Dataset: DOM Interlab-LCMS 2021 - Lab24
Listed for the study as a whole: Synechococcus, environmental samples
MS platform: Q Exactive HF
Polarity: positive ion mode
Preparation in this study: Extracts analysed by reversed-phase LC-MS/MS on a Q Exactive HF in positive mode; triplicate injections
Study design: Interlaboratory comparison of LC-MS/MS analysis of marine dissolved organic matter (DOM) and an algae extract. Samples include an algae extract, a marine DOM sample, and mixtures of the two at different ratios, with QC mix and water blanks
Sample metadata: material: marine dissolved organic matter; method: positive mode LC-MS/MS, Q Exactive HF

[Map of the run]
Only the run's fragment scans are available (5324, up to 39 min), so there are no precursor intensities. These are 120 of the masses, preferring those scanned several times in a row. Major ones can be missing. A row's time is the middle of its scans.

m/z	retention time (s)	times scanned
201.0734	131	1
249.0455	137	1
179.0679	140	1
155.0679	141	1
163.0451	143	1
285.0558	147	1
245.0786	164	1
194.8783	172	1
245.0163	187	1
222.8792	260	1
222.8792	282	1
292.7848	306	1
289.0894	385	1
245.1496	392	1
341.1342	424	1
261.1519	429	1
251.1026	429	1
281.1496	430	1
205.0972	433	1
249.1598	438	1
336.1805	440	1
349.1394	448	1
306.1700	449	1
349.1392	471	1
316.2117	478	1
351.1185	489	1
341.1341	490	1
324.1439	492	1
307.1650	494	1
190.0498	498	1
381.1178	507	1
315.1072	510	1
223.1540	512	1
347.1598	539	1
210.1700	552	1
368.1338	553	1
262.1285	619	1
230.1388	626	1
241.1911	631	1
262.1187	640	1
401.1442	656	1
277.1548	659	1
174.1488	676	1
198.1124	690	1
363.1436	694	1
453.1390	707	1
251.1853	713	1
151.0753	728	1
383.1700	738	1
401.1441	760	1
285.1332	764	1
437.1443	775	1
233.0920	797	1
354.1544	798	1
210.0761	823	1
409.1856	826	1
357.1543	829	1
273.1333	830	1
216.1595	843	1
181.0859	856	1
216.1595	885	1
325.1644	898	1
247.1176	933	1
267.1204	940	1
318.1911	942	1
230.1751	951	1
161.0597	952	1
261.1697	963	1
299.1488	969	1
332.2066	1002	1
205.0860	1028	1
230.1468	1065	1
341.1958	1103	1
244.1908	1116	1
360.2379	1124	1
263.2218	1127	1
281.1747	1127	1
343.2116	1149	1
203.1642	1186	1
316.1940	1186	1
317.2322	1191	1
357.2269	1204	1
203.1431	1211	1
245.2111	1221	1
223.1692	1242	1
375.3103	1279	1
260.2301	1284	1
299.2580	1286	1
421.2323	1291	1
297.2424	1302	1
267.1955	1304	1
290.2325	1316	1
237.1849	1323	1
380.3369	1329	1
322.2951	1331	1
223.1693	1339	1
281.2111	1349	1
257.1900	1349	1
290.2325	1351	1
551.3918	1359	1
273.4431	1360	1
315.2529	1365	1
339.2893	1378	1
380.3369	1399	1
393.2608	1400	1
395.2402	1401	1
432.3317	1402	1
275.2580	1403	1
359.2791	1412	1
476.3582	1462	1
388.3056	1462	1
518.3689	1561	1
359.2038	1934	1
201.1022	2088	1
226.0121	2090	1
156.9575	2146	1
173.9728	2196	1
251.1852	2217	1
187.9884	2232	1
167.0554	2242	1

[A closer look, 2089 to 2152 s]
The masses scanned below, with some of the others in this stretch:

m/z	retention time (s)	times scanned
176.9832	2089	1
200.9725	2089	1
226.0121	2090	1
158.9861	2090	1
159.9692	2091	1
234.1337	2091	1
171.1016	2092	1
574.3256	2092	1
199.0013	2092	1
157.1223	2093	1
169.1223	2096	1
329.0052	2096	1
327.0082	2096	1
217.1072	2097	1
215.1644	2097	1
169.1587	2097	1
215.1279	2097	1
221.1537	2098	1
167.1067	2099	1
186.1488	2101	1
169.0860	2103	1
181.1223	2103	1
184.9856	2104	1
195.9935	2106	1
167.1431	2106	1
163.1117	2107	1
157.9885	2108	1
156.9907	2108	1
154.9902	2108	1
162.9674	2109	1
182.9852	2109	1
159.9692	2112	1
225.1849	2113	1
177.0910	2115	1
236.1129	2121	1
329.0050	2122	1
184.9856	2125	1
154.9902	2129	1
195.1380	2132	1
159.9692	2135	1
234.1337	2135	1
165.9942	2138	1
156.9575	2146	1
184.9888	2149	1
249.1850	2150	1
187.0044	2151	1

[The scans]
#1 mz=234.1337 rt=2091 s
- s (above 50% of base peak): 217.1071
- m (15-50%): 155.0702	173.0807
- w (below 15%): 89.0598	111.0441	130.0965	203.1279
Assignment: Composition C10H20NO5+; not identified further. Estimated probability 1.00.
Fragment ions: 89.0598 = C4H9O2+ loss of C6H11NO3; 111.0441 = C6H7O2+; 155.0702 = C8H11O3+; 173.0807 = C8H13O4+ loss of C2H7NO; 217.1071 = C10H17O5+ loss of NH3

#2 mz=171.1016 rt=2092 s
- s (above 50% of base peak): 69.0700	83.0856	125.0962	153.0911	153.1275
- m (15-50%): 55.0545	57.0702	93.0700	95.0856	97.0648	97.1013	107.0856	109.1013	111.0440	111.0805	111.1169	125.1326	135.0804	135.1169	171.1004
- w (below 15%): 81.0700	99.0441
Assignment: Ion C9H15O3+, likely [M+H]+ of C9H14O3; structure open. Estimated probability 0.94.
Fragment ions: 55.0545 = C4H7+ loss of C5H8O3; 57.0702 = C4H9+ loss of C5H6O3; 69.0700 = C5H9+ loss of C4H6O3; 81.0700 = C6H9+ loss of C3H6O3; 83.0856 = C6H11+ loss of C3H4O3; 93.0700 = C7H9+ loss of C2H6O3; 95.0856 = C7H11+ loss of C2H4O3; 97.0648 = C6H9O+ loss of C3H6O2; 97.1013 = C7H13+ loss of C2H2O3; 99.0441 = C5H7O2+ loss of C4H8O; 107.0856 = C8H11+ loss of CH2O2 + H2O; 109.1013 = C8H13+ loss of CH2O3; 111.0440 = C6H7O2+ loss of C3H8O; 111.0805 = C7H11O+ loss of C2H4O2; 125.0962 = C8H13O+ loss of CH2O2; 135.0804 = C9H11O+ loss of 2 H2O; 153.0911 = C9H13O2+ loss of H2O; 171.1004 = C9H15O3+ (precursor)

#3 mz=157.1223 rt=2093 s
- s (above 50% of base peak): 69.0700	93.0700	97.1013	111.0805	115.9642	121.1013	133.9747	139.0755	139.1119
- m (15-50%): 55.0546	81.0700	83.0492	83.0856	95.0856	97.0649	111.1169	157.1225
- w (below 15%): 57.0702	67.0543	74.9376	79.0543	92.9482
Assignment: Ion C9H17O2+, likely [M+H]+ of C9H16O2; structure open. Estimated probability 0.93. Class: Lactones.
Structure candidates for C9H16O2 [M+H]+, most likely first: Delta-nonalactone, CCCCC1CCCC(=O)O1, p=0.10; Allyl hexanoate, C=CCOC(=O)CCCCC, p=0.08; Hept-trans-2-en-1-yl acetate, CCCCC=CCOC(C)=O, p=0.06; 8-ethyloxocan-2-one, CCC1CCCCCC(=O)O1, p=0.06; -Nonanolactone, CCCCCC1CCC(=O)O1, p=0.05; not listed, p=0.65
Fragment ions: 55.0546 = C4H7+ loss of C5H10O2; 57.0702 = C4H9+ loss of C5H8O2; 67.0543 = C5H7+ loss of C4H10O2; 69.0700 = C5H9+ loss of C4H8O2; 79.0543 = C6H7+; 81.0700 = C6H9+ loss of C3H8O2; 83.0492 = C5H7O+ loss of C4H10O; 83.0856 = C6H11+ loss of C3H6O2; 93.0700 = C7H9+; 95.0856 = C7H11+ loss of C2H6O2; 97.0649 = C6H9O+ loss of C3H8O; 97.1013 = C7H13+ loss of C2H4O2; 111.0805 = C7H11O+ loss of C2H6O; 111.1169 = C8H15+ loss of CH2O2; 121.1013 = C9H13+ loss of 2 H2O; 139.1119 = C9H15O+ loss of H2O; 157.1225 = C9H17O2+ (precursor)

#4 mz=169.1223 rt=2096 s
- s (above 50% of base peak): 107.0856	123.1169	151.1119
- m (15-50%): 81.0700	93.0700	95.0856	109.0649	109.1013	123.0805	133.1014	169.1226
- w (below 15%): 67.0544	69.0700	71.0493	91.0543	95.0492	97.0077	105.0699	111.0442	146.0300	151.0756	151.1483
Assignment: Composition C10H17O2+; not identified further. Estimated probability 1.00.
Fragment ions: 67.0544 = C5H7+ loss of C5H10O2; 69.0700 = C5H9+ loss of C5H8O2; 71.0493 = C4H7O+ loss of C6H10O; 81.0700 = C6H9+ loss of C4H8O2; 91.0543 = C7H7+; 93.0700 = C7H9+ loss of C3H8O2; 95.0492 = C6H7O+ loss of C4H10O; 95.0856 = C7H11+ loss of C3H6O2; 105.0699 = C8H9+; 107.0856 = C8H11+ loss of C2H6O2; 109.0649 = C7H9O+ loss of C3H8O; 109.1013 = C8H13+ loss of C2H4O2; 111.0442 = C6H7O2+ loss of C4H10; 123.0805 = C8H11O+ loss of C2H6O; 123.1169 = C9H15+ loss of CH2O2; 133.1014 = C10H13+ loss of 2 H2O; 151.1119 = C10H15O+ loss of H2O; 169.1226 = C10H17O2+ (precursor)

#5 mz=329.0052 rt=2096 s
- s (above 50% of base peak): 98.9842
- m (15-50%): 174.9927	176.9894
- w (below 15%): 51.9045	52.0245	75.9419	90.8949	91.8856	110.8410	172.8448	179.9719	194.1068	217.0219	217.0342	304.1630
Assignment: Tentative composition C9H19Cl3O4P+. What was isolated is the M+2 isotope of that ion. Estimated probability 0.78.

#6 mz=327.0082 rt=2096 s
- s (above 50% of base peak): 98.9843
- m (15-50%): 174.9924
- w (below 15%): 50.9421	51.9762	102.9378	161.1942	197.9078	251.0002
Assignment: Tentative composition C9H19Cl3O4P+. Estimated probability 0.80.
Structure candidates for C9H18Cl3O4P [M+H]+, most likely first: Tris(2-chloropropyl) phosphate, CC(Cl)COP(=O)(OCC(C)Cl)OCC(C)Cl, p=0.19; Tris(1-chloro-2-propyl)phosphate, CC(CCl)OP(=O)(OC(C)CCl)OC(C)CCl, p=0.17; bis(1-chloropropan-2-yl) 2-chloropropyl phosphate, CC(Cl)COP(=O)(OC(C)CCl)OC(C)CCl, p=0.06; 1-chloropropan-2-yl bis(2-chloropropyl) phosphate, CC(Cl)COP(=O)(OCC(C)Cl)OC(C)CCl, p=0.04; Tris(3-chloropropyl) phosphate, O=P(OCCCCl)(OCCCCl)OCCCCl, p=0.04; not listed, p=0.50

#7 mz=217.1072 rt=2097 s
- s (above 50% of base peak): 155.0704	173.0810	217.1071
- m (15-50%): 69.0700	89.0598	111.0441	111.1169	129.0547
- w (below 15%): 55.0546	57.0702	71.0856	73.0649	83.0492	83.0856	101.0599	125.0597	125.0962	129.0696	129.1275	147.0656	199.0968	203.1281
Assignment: Tentative composition C10H17O5+. Estimated probability 0.82.
Fragment ions: 55.0546 = C4H7+ loss of C6H10O5; 69.0700 = C5H9+ loss of C5H8O5; 83.0492 = C5H7O+ loss of C5H10O4; 89.0598 = C4H9O2+ loss of C6H8O3; 101.0599 = C5H9O2+ loss of C5H8O3; 111.0441 = C6H7O2+ loss of C4H10O3; 111.1169 = C8H15+ loss of C2H2O5; 129.0547 = C6H9O3+ loss of C4H8O2; 129.1275 = C8H17O+ loss of C2O4; 155.0704 = C8H11O3+ loss of C2H6O2; 173.0810 = C8H13O4+ loss of C2H4O; 199.0968 = C10H15O4+ loss of H2O; 217.1071 = C10H17O5+ (precursor)

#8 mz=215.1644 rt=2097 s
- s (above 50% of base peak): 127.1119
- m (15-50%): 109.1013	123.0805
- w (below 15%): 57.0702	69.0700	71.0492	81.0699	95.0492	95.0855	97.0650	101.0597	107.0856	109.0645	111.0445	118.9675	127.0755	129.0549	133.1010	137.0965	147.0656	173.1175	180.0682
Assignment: Ion C12H23O3+, likely [M+H]+ of C12H22O3; structure open. Estimated probability 0.92.
Fragment ions: 57.0702 = C4H9+ loss of C8H14O3; 71.0492 = C4H7O+ loss of C8H16O2; 81.0699 = C6H9+ loss of C6H14O3; 95.0855 = C7H11+ loss of C5H12O3; 97.0650 = C6H9O+ loss of C6H14O2; 101.0597 = C5H9O2+ loss of C7H14O; 109.1013 = C8H13+ loss of C4H10O3; 127.1119 = C8H15O+ loss of C4H8O2; 129.0549 = C6H9O3+ loss of C6H14; 173.1175 = C9H17O3+ loss of C3H6

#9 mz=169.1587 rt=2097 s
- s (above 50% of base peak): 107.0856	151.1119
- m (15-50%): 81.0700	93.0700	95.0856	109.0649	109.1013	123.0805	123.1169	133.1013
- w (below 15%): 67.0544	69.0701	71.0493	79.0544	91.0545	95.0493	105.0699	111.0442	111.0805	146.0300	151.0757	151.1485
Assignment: Ion C11H21O+, likely [M+H]+ of C11H20O; structure open. Estimated probability 0.90.
Fragment ions: 67.0544 = C5H7+ loss of C6H14O; 69.0701 = C5H9+ loss of C6H12O; 71.0493 = C4H7O+ loss of C7H14; 79.0544 = C6H7+; 81.0700 = C6H9+ loss of C5H12O; 95.0856 = C7H11+ loss of C4H10O; 107.0856 = C8H11+; 109.1013 = C8H13+ loss of C3H8O; 111.0805 = C7H11O+ loss of C4H10; 123.1169 = C9H15+ loss of C2H6O; 151.1485 = C11H19+ loss of H2O

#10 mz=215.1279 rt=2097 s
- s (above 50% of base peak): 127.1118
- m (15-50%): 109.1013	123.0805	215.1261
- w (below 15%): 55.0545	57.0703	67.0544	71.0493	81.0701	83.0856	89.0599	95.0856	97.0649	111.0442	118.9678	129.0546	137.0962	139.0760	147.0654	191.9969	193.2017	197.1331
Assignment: Ion C11H19O4+, likely [M+H]+ of C11H18O4; structure open. Estimated probability 0.93.
Fragment ions: 55.0545 = C4H7+ loss of C7H12O4; 57.0703 = C4H9+ loss of C7H10O4; 67.0544 = C5H7+ loss of C6H12O4; 71.0493 = C4H7O+ loss of C7H12O3; 81.0701 = C6H9+ loss of C5H10O4; 83.0856 = C6H11+ loss of C5H8O4; 95.0856 = C7H11+ loss of C4H8O4; 97.0649 = C6H9O+ loss of C5H10O3; 109.1013 = C8H13+ loss of C3H6O4; 111.0442 = C6H7O2+ loss of C5H12O2; 123.0805 = C8H11O+ loss of C3H8O3; 127.1118 = C8H15O+ loss of C3H4O3; 129.0546 = C6H9O3+ loss of C5H10O; 137.0962 = C9H13O+ loss of C2H6O3; 147.0654 = C6H11O4+ loss of C5H8; 215.1261 = C11H19O4+ (precursor)

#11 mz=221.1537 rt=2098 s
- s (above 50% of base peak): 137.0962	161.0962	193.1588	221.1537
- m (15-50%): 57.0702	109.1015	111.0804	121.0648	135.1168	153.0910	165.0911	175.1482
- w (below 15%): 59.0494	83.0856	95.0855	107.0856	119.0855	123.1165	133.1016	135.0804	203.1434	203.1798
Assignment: Composition C14H21O2+; not identified further. Estimated probability 1.00.
Fragment ions: 57.0702 = C4H9+ loss of C10H12O2; 59.0494 = C3H7O+ loss of C11H14O; 83.0856 = C6H11+ loss of C8H10O2; 95.0855 = C7H11+ loss of C7H10O2; 107.0856 = C8H11+ loss of C6H10O2; 109.1015 = C8H13+ loss of C6H8O2; 111.0804 = C7H11O+ loss of C7H10O; 119.0855 = C9H11+ loss of C5H10O2; 121.0648 = C8H9O+ loss of C6H12O; 123.1165 = C9H15+ loss of C5H6O2; 133.1016 = C10H13+ loss of C4H8O2; 135.0804 = C9H11O+ loss of C5H10O; 135.1168 = C10H15+ loss of C4H6O2; 137.0962 = C9H13O+ loss of C5H8O; 153.0910 = C9H13O2+ loss of C5H8; 161.0962 = C11H13O+ loss of C3H8O; 165.0911 = C10H13O2+ loss of C4H8; 175.1482 = C13H19+ loss of CH2O2; 193.1588 = C13H21O+ loss of CO; 203.1434 = C14H19O+ loss of H2O; 221.1537 = C14H21O2+ (precursor)

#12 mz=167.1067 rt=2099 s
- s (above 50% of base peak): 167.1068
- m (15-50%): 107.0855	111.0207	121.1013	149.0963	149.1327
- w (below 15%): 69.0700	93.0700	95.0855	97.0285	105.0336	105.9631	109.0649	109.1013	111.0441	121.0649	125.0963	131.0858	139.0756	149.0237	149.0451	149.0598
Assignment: Composition C10H15O2+; not identified further. Estimated probability 1.00.
Fragment ions: 69.0700 = C5H9+ loss of C5H6O2; 93.0700 = C7H9+ loss of C3H6O2; 95.0855 = C7H11+ loss of C3H4O2; 97.0285 = C5H5O2+ loss of C5H10; 105.0336 = C7H5O+; 107.0855 = C8H11+ loss of C2H4O2; 109.0649 = C7H9O+ loss of C3H6O; 109.1013 = C8H13+ loss of C2H2O2; 111.0441 = C6H7O2+ loss of C4H8; 121.0649 = C8H9O+ loss of C2H6O; 121.1013 = C9H13+ loss of CH2O2; 125.0963 = C8H13O+ loss of C2H2O; 131.0858 = C10H11+ loss of 2 H2O; 139.0756 = C8H11O2+ loss of C2H4; 149.0963 = C10H13O+ loss of H2O; 167.1068 = C10H15O2+ (precursor)

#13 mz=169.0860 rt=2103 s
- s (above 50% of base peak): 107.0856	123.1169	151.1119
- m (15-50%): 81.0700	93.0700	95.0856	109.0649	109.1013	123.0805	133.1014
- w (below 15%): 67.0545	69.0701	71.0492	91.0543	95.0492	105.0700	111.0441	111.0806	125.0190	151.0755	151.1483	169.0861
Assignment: Ion C9H13O3+, likely [M+H]+ of C9H12O3; structure open. Estimated probability 0.92.
Fragment ions: 67.0545 = C5H7+ loss of C4H6O3; 69.0701 = C5H9+ loss of C4H4O3; 71.0492 = C4H7O+ loss of C5H6O2; 81.0700 = C6H9+ loss of C3H4O3; 91.0543 = C7H7+ loss of C2H6O3; 93.0700 = C7H9+ loss of C2H4O3; 95.0492 = C6H7O+ loss of C3H6O2; 95.0856 = C7H11+ loss of C2H2O3; 105.0700 = C8H9+ loss of CH2O2 + H2O; 107.0856 = C8H11+ loss of CH2O3; 109.0649 = C7H9O+ loss of C2H4O2; 111.0441 = C6H7O2+ loss of C3H6O; 111.0806 = C7H11O+ loss of C2H2O2; 123.0805 = C8H11O+ loss of CH2O2; 151.0755 = C9H11O2+ loss of H2O; 169.0861 = C9H13O3+ (precursor)

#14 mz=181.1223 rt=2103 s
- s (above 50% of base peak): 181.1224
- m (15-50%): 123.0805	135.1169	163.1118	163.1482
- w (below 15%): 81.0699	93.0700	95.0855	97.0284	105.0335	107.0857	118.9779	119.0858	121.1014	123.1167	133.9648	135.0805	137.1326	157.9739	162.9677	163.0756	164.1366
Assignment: Composition C11H17O2+; not identified further. Estimated probability 1.00.
Structure candidates for C11H16O2 [M+H]+, most likely first: Dihydroactinidiolide, CC1(C)CCCC2(C)OC(=O)C=C12, p=0.09; CC1=C(C)C2(C)CC(=O)OC2(C)C1, p=0.04; not listed, p=0.87
Fragment ions: 81.0699 = C6H9+ loss of C5H8O2; 93.0700 = C7H9+ loss of C4H8O2; 95.0855 = C7H11+ loss of C4H6O2; 97.0284 = C5H5O2+ loss of C6H12; 107.0857 = C8H11+ loss of C3H6O2; 119.0858 = C9H11+ loss of C2H6O2; 121.1014 = C9H13+ loss of C2H4O2; 123.0805 = C8H11O+ loss of C3H6O; 123.1167 = C9H15+ loss of C2H2O2; 135.0805 = C9H11O+ loss of C2H6O; 135.1169 = C10H15+ loss of CH2O2; 137.1326 = C10H17+ loss of CO2; 163.1118 = C11H15O+ loss of H2O; 181.1224 = C11H17O2+ (precursor)

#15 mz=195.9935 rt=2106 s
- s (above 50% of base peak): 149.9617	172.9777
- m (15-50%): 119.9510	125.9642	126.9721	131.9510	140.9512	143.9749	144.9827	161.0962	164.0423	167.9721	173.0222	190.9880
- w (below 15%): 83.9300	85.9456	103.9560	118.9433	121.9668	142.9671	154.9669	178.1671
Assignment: Reads as inorganic or metal-containing ion. Estimated probability 0.80.

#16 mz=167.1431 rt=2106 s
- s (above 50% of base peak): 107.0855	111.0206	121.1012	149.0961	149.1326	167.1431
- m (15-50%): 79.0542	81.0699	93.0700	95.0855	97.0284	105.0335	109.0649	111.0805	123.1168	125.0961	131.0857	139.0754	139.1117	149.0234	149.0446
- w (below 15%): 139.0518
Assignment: Composition C11H19O+; not identified further. Estimated probability 1.00.
Fragment ions: 79.0542 = C6H7+ loss of C5H12O; 81.0699 = C6H9+ loss of C5H10O; 93.0700 = C7H9+ loss of C4H10O; 95.0855 = C7H11+ loss of C4H8O; 107.0855 = C8H11+ loss of C3H8O; 109.0649 = C7H9O+ loss of C4H10; 111.0805 = C7H11O+ loss of C4H8; 121.1012 = C9H13+ loss of C2H6O; 123.1168 = C9H15+ loss of C2H4O; 125.0961 = C8H13O+ loss of C3H6; 139.1117 = C9H15O+ loss of C2H4; 149.1326 = C11H17+ loss of H2O; 167.1431 = C11H19O+ (precursor)

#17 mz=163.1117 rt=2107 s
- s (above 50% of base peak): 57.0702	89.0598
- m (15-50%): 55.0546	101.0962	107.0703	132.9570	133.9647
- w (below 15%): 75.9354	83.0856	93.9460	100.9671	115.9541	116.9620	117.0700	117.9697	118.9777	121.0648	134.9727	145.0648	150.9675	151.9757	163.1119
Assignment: Composition C11H15O+; not identified further. This ion alone may not settle the call. Much of the strong signal is not assigned to this ion.

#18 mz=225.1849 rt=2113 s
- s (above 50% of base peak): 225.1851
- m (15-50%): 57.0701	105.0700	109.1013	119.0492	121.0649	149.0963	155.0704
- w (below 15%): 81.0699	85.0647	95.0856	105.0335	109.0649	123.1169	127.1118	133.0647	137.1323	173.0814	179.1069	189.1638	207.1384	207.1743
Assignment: Composition C14H25O2+; not identified further. Estimated probability 0.96.
Fragment ions: 57.0701 = C4H9+ loss of C10H16O2; 81.0699 = C6H9+ loss of C8H16O2; 85.0647 = C5H9O+ loss of C9H16O; 95.0856 = C7H11+ loss of C7H14O2; 105.0700 = C8H9+; 109.0649 = C7H9O+ loss of C7H16O; 109.1013 = C8H13+ loss of C6H12O2; 121.0649 = C8H9O+; 123.1169 = C9H15+ loss of C5H10O2; 127.1118 = C8H15O+ loss of C6H10O; 137.1323 = C10H17+ loss of C4H8O2; 189.1638 = C14H21+ loss of 2 H2O; 207.1743 = C14H23O+ loss of H2O; 225.1851 = C14H25O2+ (precursor)

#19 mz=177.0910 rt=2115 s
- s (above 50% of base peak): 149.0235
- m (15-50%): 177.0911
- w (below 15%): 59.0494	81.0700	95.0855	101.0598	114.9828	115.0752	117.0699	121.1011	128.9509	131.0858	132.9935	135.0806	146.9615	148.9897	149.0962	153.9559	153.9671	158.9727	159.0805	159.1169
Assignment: Composition C11H13O2+; not identified further. Much of the strong signal is not assigned to this ion.

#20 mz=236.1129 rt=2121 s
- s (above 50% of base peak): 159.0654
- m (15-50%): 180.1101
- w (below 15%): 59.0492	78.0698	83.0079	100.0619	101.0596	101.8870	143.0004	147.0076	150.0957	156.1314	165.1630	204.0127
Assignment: Composition C9H18NO6+; not identified further. This scan alone may not settle the call. Estimated probability 0.97.
Structure candidates for C9H14O6 [M+NH4]+, most likely first: triacetin, CC(=O)OCC(COC(C)=O)OC(C)=O, p=0.47; not listed, p=0.53
Fragment ions: 59.0492 = C3H7O+ loss of C6H11NO5; 101.0596 = C5H9O2+ loss of C4H9NO4; 159.0654 = C7H11O4+ loss of C2H7NO2

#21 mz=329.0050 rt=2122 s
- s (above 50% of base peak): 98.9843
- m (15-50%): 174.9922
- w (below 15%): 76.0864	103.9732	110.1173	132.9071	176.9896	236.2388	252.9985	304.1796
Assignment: Tentative composition C9H19Cl3O4P+. What was isolated is the M+2 isotope of that ion. Estimated probability 0.69.

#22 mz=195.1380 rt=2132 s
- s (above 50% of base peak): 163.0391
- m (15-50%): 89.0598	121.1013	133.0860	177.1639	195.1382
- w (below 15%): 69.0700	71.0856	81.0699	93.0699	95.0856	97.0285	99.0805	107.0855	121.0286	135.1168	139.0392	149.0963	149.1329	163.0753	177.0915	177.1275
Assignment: Ion C12H19O2+, likely [M+H]+ of C12H18O2; structure open.

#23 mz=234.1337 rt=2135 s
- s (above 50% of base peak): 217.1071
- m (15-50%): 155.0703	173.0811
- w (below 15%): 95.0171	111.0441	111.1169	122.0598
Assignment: Likely Lactone G (AA-DEG), O=C1CCCCC(=O)OCCOCCO1 or a close isomer (C10H16O5, [M+NH4]+). Estimated probability 0.81.
Structure candidates for C10H16O5 [M+NH4]+, most likely first: Lactone G (AA-DEG), O=C1CCCCC(=O)OCCOCCO1, p=0.42; not listed, p=0.58
Fragment ions: 111.0441 = C6H7O2+; 111.1169 = C8H15+ loss of C2H5NO5; 155.0703 = C8H11O3+; 173.0811 = C8H13O4+ loss of C2H7NO; 217.1071 = C10H17O5+ loss of NH3

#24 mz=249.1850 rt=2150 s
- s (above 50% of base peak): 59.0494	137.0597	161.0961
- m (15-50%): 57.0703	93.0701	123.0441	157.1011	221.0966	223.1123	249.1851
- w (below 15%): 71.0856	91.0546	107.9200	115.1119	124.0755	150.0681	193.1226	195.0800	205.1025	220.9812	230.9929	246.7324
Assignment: Ion C16H25O2+, likely [M+H]+ of C16H24O2; structure open. Estimated probability 0.85.
Fragment ions: 57.0703 = C4H9+ loss of C12H16O2; 59.0494 = C3H7O+ loss of C13H18O; 71.0856 = C5H11+ loss of C11H14O2; 91.0546 = C7H7+ loss of C9H18O2; 93.0701 = C7H9+ loss of C9H16O2; 115.1119 = C7H15O+ loss of C9H10O; 123.0441 = C7H7O2+ loss of C9H18; 137.0597 = C8H9O2+ loss of C8H16; 150.0681 = C9H10O2+•; 161.0961 = C11H13O+ loss of C5H12O; 193.1226 = C12H17O2+ loss of C4H8; 249.1851 = C16H25O2+ (precursor)

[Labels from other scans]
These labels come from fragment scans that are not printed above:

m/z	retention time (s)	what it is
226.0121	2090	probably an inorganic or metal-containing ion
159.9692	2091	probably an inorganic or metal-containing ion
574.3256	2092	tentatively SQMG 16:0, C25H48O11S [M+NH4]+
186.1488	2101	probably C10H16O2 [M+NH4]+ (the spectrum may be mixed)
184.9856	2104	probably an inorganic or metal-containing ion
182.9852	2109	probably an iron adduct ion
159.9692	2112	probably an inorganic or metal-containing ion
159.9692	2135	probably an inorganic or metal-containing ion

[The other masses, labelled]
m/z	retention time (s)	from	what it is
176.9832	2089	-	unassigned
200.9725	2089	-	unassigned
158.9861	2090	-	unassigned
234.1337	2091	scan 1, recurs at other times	C10H20NO5+ (perhaps background, or a peak's tail)
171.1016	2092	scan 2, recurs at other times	probably C9H14O3 [M+H]+ (perhaps background, or a peak's tail)
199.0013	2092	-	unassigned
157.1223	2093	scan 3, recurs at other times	probably C9H16O2 [M+H]+ (perhaps background, or a peak's tail)
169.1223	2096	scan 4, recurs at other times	C10H17O2+ (perhaps background, or a peak's tail)
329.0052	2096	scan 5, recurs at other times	perhaps an isotope peak of C9H19Cl3O4P+ (perhaps background, or a peak's tail)
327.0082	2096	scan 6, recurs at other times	tentatively C9H19Cl3O4P+ (perhaps background, or a peak's tail)
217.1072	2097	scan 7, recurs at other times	tentatively C10H17O5+ (perhaps background, or a peak's tail)
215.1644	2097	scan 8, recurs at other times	probably C12H22O3 [M+H]+ (perhaps background, or a peak's tail)
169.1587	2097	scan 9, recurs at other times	probably C11H20O [M+H]+ (perhaps background, or a peak's tail)
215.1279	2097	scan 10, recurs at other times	probably C11H18O4 [M+H]+ (perhaps background, or a peak's tail)
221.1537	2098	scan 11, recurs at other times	C14H21O2+ (perhaps background, or a peak's tail)
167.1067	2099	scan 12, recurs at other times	C10H15O2+ (perhaps background, or a peak's tail)
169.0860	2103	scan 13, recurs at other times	probably C9H12O3 [M+H]+ (perhaps background, or a peak's tail)
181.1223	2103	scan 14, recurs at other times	C11H17O2+ (perhaps background, or a peak's tail)
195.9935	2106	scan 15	probably an inorganic or metal-containing ion
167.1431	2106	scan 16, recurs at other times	C11H19O+ (perhaps background, or a peak's tail)
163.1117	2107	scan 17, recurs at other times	probably C11H15O+ (the spectrum may be mixed) (perhaps background, or a peak's tail)
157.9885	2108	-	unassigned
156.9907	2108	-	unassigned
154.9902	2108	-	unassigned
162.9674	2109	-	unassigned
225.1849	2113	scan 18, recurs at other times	C14H25O2+ (perhaps background, or a peak's tail)
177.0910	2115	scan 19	probably C11H13O2+ (the spectrum may be mixed)
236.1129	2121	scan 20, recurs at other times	probably C9H18NO6+ (perhaps background, or a peak's tail)
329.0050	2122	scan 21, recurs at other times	perhaps an isotope peak of C9H19Cl3O4P+ (perhaps background, or a peak's tail)
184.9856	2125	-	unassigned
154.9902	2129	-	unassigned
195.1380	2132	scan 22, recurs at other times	probably C12H18O2 [M+H]+ (perhaps background, or a peak's tail)
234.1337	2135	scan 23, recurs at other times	likely Lactone G (AA-DEG) or an isomer, C10H16O5 [M+NH4]+, usually a lab contaminant (perhaps background, or a peak's tail)
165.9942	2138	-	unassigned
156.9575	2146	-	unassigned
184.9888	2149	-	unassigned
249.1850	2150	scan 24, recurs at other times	probably C16H24O2 [M+H]+ (perhaps background, or a peak's tail)
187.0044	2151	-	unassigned